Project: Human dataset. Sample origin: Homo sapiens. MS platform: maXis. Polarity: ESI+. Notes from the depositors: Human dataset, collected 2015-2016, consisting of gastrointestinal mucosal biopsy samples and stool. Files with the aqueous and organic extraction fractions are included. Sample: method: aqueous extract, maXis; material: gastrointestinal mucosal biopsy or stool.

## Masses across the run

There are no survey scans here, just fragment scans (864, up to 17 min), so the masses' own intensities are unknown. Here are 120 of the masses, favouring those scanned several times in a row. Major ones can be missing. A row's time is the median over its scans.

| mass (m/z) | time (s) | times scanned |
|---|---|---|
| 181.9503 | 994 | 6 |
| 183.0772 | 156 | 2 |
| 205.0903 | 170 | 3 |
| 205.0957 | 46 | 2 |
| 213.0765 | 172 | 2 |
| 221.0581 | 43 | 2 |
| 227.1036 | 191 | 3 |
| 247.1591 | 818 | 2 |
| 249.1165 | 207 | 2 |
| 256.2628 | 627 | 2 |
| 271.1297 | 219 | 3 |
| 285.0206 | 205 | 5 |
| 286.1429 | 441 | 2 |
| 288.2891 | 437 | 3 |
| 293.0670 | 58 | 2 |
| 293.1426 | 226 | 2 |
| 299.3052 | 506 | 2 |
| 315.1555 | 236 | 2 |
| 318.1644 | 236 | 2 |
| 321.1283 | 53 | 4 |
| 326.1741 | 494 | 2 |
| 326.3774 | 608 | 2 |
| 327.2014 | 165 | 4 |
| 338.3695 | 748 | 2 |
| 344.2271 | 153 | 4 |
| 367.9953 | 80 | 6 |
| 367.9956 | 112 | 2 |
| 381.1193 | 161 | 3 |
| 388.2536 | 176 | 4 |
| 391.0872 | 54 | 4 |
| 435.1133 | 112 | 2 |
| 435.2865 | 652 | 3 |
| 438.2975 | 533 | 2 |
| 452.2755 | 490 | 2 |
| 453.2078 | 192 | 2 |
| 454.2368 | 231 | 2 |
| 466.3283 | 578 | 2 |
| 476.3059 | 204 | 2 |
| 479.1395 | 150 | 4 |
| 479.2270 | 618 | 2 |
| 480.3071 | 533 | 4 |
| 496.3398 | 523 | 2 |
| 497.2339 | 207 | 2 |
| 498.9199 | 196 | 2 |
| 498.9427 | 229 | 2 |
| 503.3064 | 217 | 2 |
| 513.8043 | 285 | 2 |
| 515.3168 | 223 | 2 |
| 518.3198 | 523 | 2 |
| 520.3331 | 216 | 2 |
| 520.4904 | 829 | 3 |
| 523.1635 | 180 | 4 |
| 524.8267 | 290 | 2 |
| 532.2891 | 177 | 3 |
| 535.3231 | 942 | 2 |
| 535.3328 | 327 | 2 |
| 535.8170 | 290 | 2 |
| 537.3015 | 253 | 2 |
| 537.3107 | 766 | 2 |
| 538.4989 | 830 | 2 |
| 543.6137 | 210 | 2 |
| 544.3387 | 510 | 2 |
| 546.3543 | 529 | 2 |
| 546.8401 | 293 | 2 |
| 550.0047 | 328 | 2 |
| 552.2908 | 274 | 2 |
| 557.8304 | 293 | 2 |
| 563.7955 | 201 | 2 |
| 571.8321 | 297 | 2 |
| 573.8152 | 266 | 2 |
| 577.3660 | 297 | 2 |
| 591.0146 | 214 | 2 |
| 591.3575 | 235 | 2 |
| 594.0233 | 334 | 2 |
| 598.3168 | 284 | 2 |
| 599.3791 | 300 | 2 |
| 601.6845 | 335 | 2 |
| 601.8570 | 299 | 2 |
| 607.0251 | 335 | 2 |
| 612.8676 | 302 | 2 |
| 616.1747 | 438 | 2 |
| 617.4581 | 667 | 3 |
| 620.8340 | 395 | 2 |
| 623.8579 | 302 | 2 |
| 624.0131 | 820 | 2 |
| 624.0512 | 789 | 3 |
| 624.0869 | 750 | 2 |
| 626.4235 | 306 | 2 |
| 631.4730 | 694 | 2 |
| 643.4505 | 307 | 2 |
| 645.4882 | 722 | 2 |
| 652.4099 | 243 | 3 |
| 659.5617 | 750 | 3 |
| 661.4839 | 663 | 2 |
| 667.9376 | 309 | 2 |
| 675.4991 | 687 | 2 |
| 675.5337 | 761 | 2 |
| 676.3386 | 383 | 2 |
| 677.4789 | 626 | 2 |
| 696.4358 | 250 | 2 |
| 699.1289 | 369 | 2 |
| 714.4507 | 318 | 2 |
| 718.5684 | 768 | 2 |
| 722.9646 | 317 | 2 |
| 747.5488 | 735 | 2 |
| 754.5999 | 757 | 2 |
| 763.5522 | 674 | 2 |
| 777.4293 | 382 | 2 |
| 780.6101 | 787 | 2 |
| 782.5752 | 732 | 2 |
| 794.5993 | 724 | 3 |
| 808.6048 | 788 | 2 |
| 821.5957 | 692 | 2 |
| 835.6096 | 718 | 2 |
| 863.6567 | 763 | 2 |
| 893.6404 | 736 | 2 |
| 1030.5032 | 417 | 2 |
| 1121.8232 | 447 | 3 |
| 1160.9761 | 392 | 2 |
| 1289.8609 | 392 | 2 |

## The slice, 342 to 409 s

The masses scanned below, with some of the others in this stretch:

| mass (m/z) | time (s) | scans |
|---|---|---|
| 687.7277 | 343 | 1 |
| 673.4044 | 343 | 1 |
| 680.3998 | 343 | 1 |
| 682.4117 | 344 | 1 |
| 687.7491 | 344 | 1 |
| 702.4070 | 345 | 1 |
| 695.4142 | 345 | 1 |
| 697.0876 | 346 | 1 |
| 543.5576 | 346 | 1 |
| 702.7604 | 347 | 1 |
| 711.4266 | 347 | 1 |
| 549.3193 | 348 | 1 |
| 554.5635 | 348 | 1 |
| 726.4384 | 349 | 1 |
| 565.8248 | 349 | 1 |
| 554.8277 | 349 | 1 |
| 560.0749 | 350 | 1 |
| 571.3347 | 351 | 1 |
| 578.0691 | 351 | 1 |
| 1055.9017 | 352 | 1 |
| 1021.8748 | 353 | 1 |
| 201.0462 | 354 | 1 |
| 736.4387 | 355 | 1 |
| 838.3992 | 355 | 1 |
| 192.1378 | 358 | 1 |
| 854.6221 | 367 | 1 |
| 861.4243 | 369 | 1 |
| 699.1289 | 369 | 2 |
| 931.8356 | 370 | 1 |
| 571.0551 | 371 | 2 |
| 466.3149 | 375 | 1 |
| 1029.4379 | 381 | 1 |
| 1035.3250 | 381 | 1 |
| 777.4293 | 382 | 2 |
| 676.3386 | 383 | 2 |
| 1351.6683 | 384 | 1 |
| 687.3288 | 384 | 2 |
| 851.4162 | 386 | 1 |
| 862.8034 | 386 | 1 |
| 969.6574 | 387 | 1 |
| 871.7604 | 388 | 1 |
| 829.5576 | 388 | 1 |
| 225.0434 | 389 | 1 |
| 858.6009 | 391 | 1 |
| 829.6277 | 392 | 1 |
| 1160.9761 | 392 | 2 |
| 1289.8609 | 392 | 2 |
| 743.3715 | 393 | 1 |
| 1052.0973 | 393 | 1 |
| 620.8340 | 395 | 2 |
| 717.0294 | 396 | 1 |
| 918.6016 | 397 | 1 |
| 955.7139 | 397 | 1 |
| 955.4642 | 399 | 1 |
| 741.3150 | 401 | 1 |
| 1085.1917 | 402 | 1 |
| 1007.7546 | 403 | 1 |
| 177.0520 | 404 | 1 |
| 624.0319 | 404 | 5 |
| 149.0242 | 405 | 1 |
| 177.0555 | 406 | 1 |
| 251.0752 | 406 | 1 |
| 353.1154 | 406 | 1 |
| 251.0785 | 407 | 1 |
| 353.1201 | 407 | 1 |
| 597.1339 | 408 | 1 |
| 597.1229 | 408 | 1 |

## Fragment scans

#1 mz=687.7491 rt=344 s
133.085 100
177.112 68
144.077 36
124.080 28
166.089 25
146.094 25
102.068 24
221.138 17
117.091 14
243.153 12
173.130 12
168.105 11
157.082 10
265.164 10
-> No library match. Formula: undetermined.

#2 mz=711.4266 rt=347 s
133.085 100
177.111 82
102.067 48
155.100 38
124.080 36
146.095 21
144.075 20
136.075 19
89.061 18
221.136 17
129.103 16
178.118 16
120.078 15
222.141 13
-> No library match. Formula: undetermined. Low-mass fragments fit 129.103 C6H13N2O+, 89.061 C4H9O2+.

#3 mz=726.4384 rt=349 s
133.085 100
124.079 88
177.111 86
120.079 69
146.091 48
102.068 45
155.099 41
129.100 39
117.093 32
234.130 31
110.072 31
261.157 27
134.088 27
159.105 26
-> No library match. Formula: undetermined. Low-mass fragments fit 146.091 C5H12N3O2+.

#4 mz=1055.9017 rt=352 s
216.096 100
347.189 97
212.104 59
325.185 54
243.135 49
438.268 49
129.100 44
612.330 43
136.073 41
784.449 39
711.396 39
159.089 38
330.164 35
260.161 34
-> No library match. Formula: undetermined.

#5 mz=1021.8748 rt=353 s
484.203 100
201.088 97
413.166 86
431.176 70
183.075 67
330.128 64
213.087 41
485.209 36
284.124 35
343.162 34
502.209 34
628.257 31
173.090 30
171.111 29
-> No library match. Formula: undetermined.

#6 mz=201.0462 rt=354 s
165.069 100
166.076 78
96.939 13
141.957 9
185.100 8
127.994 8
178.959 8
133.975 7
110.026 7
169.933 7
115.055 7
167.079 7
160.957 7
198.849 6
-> Tentative composition C13H10Cl+.
Assigned peaks: 115.055: C9H7+ loss of C4H3Cl | 165.069: C13H9+ loss of HCl
Structure candidates, most likely first: 4-Chlorobenzhydrol, OC(c1ccccc1)c1ccc(Cl)cc1 as [M+H-H2O]+: 0.27 | ClC1=C2CC=CC=C2c2ccccc21 as [M+H]+: 0.08 | something else: 0.65

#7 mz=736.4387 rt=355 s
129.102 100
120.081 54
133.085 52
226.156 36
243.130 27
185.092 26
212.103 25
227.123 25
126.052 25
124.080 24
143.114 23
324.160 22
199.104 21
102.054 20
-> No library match. Formula: undetermined. Low-mass fragments fit 120.081 C8H10N+, 102.054 C4H8NO2+.

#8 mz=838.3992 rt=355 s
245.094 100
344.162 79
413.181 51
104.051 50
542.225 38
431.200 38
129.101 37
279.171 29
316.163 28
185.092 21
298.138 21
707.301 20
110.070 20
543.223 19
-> Tentative composition C38H60N7O12S+.
Assigned peaks: 110.070: C5H8N3+ | 129.101: C6H13N2O+ | 185.092: C8H13N2O3+ | 707.301: C32H47N6O10S+

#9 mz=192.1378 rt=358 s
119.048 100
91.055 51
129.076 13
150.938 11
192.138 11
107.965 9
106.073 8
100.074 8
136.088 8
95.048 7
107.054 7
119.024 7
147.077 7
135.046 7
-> Composition C12H18NO+; not identified further. Class: Benzene and substituted derivatives. This scan alone may not settle the call.
Assigned peaks: 91.055: C7H7+ | 95.048: C6H7O+ loss of C6H11N | 100.074: C5H10NO+ loss of C7H8 | 119.048: C8H7O+ loss of C4H11N | 192.138: C12H18NO+ (precursor)

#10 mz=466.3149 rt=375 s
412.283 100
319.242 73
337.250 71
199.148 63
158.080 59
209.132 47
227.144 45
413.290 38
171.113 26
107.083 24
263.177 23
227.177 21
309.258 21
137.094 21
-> Composition C26H44NO6+; not identified further.
Assigned peaks: 158.080: C7H12NO3+ | 199.148: C15H19+ | 209.132: C16H17+ | 227.144: C16H19O+ | 227.177: C17H23+ | 309.258: C23H33+ | 319.242: C24H31+ | 337.250: C24H33O+ | 412.283: C26H38NO3+ loss of 3 H2O | 413.290: C23H41O6+ loss of C3H3N

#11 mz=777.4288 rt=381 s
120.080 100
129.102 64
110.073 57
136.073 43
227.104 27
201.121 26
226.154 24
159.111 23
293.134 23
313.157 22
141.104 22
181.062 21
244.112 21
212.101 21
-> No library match. Formula: undetermined.

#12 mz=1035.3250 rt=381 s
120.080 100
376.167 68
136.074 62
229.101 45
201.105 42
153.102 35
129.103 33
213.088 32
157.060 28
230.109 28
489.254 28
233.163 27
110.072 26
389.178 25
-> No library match. Formula: undetermined. Low-mass fragments fit 129.103 C6H13N2O+.

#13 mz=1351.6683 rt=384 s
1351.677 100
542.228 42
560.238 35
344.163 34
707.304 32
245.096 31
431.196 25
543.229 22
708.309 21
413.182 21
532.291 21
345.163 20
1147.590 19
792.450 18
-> Tentative composition C63H95N14O17S+.
Structure candidates for C63H94N14O17S [M+H]+, most likely first: CSCCC(NC(=O)C(C)NC(C)=O)C(=O)NC(C(=O)NC(CO)C(=O)NC(CCC(=O)O)C(=O)NC(Cc1ccccc1)C(=O)NC(CC(C)C)C(=O)NC(CCCCN)C(=O)NC(CCC(N)=O)C(=O)NC(C)C(=O)NC(Cc1c[nH]c2ccccc12)C(=O)O)C(C)C: 0.39 | something else: 0.61

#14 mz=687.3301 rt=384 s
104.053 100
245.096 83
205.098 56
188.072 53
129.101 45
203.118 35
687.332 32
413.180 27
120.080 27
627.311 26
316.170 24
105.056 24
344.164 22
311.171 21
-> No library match. Formula: undetermined. Precursor loses C2H4O2 to 627.311. Low-mass fragments fit 120.080 C8H10N+.

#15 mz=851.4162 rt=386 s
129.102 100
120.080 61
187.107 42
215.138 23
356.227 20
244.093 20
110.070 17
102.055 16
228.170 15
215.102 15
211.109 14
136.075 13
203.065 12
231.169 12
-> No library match. Formula: undetermined. Low-mass fragments fit 120.080 C8H10N+, 102.055 C4H8NO2+.

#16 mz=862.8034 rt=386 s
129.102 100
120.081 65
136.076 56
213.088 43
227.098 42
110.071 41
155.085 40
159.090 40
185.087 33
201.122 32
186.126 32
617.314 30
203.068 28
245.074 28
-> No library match. Formula: undetermined. Low-mass fragments fit 136.076 C8H10NO+, 120.081 C8H10N+.

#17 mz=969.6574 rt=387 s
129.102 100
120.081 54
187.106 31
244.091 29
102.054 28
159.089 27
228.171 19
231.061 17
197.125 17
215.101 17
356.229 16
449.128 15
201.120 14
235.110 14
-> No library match. Formula: undetermined. Low-mass fragments fit 120.081 C8H10N+, 102.054 C4H8NO2+.

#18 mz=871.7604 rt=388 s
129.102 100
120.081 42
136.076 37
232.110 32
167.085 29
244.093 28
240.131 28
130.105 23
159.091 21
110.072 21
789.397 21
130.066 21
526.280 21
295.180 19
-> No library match. Formula: undetermined. Low-mass fragments fit 136.076 C8H10NO+, 130.066 C9H8N+, 120.081 C8H10N+.

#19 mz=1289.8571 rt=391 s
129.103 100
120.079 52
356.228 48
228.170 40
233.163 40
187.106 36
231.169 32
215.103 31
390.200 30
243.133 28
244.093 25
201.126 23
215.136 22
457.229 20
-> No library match. Formula: undetermined. Low-mass fragments fit 129.103 C6H13N2O+.

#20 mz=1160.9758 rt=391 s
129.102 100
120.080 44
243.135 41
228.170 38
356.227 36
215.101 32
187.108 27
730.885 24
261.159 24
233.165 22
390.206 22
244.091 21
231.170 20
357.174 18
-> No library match. Formula: undetermined. Low-mass fragments fit 120.080 C8H10N+.

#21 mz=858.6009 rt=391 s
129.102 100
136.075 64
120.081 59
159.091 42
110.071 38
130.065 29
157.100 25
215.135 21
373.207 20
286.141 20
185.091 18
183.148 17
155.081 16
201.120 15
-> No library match. Formula: undetermined. Low-mass fragments fit 130.065 C9H8N+, 120.081 C8H10N+.

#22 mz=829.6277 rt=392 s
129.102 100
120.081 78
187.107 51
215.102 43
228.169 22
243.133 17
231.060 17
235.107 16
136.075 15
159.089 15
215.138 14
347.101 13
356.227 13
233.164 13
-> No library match. Formula: undetermined. Low-mass fragments fit 120.081 C8H10N+.

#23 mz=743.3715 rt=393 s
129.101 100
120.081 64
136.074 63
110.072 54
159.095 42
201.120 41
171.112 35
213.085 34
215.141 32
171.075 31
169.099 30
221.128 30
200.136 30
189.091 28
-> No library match. Formula: undetermined. Low-mass fragments fit 120.081 C8H10N+.

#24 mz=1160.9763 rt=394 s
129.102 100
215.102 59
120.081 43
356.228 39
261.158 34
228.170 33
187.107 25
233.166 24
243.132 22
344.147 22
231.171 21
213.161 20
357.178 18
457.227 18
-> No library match. Formula: undetermined. Low-mass fragments fit 120.081 C8H10N+.

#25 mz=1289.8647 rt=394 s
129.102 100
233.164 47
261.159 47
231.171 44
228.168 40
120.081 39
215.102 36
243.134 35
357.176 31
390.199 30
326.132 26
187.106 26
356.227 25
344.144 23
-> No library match. Formula: undetermined. Low-mass fragments fit 120.081 C8H10N+.

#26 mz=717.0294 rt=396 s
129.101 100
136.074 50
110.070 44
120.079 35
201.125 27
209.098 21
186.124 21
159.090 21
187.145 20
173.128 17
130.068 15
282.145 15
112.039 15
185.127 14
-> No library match. Formula: undetermined. Low-mass fragments fit 112.039 C5H6NO2+.

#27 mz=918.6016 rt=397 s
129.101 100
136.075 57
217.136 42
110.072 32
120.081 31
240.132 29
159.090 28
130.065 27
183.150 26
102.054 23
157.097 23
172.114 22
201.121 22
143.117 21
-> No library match. Formula: undetermined. Low-mass fragments fit 130.065 C9H8N+, 120.081 C8H10N+, 102.054 C4H8NO2+.

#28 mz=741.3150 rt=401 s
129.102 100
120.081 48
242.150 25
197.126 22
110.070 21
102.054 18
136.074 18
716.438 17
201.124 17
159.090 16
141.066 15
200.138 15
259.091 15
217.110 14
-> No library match. Formula: undetermined. Low-mass fragments fit 120.081 C8H10N+, 102.054 C4H8NO2+.

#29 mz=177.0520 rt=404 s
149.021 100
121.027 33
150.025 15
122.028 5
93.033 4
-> Tentative composition C8H10NaO3+. This scan alone may not settle the call.
Assigned peaks: 121.027: C5H6NaO2+ loss of C3H4O | 149.021: C6H6NaO3+ loss of C2H4

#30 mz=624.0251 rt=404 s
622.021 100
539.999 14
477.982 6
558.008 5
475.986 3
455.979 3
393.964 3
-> Likely inorganic or metal-containing ion. This scan alone may not settle the call.

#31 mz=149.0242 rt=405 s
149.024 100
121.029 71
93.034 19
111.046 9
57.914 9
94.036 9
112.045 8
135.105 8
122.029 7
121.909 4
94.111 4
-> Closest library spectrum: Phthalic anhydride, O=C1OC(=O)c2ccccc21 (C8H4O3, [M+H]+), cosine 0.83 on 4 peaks; too weak to name it. Candidate ion formulas, none certain: C8H5O3+ 0.64. Top candidate: [M+H]+ of C8H4O3. Under C8H5O3+: assigned ions: 121.029 C7H5O2+, 93.034 C6H5O+. Precursor loses CO to 121.029.

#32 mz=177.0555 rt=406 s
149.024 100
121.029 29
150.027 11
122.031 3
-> Composition C10H9O3+; not identified further.
Assigned peaks: 121.029: C7H5O2+ loss of C3H4O | 149.024: C8H5O3+ loss of C2H4
Structure candidates for C10H10O4 [M+H-H2O]+, most likely first: Monoethyl phthalate, CCOC(=O)c1ccccc1C(=O)O: 0.22 | something else: 0.78

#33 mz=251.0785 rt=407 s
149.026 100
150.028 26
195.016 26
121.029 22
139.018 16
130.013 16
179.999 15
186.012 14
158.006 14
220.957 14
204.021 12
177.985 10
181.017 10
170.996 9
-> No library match. Candidate ion formulas, none certain: C8H16N2O5P+ 0.11. Precursor loses C4H8 to 195.016.

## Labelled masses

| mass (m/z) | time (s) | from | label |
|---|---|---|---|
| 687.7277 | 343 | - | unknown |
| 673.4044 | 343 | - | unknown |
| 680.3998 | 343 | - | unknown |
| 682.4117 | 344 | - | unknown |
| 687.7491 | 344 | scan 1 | unknown |
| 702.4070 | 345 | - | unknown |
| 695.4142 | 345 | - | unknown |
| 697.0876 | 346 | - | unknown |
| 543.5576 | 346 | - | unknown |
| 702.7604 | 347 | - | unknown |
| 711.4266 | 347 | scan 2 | unknown |
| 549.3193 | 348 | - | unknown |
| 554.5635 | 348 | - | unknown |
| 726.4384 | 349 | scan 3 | unknown |
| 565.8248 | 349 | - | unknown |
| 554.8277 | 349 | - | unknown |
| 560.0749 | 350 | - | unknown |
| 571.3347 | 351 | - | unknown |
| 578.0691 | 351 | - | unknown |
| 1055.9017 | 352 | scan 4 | unknown |
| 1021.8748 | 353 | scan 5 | unknown |
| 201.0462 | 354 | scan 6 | tentatively C13H10Cl+ |
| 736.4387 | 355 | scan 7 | unknown |
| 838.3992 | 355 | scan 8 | tentatively C38H60N7O12S+ |
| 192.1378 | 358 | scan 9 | probably C12H18NO+ |
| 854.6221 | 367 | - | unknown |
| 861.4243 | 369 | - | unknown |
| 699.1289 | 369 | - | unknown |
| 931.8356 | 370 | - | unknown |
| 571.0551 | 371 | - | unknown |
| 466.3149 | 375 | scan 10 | C26H44NO6+ |
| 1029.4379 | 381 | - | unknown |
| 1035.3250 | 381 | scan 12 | unknown |
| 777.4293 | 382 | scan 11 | unknown |
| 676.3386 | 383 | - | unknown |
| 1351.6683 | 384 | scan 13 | tentatively C63H95N14O17S+ |
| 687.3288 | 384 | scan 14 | unknown |
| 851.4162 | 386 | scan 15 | unknown |
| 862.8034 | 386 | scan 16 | unknown |
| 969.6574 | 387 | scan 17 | unknown |
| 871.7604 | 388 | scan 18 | unknown |
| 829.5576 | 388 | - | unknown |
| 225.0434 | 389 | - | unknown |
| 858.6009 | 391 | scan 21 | unknown |
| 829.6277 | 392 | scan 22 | unknown |
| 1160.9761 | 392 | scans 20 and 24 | unknown |
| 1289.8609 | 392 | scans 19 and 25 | unknown |
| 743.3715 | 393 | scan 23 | unknown |
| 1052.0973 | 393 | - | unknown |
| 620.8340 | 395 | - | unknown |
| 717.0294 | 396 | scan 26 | unknown |
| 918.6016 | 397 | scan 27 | unknown |
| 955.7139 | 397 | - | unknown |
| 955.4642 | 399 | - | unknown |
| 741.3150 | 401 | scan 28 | unknown |
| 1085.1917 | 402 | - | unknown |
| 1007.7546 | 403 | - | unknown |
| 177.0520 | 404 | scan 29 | tentatively C8H10NaO3+ |
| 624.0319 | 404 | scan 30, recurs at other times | probably an inorganic or metal-containing ion (perhaps background, or a peak's tail) |
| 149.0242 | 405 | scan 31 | unknown |
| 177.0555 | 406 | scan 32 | C10H9O3+ |
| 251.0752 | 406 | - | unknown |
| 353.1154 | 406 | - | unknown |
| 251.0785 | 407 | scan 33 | unknown |
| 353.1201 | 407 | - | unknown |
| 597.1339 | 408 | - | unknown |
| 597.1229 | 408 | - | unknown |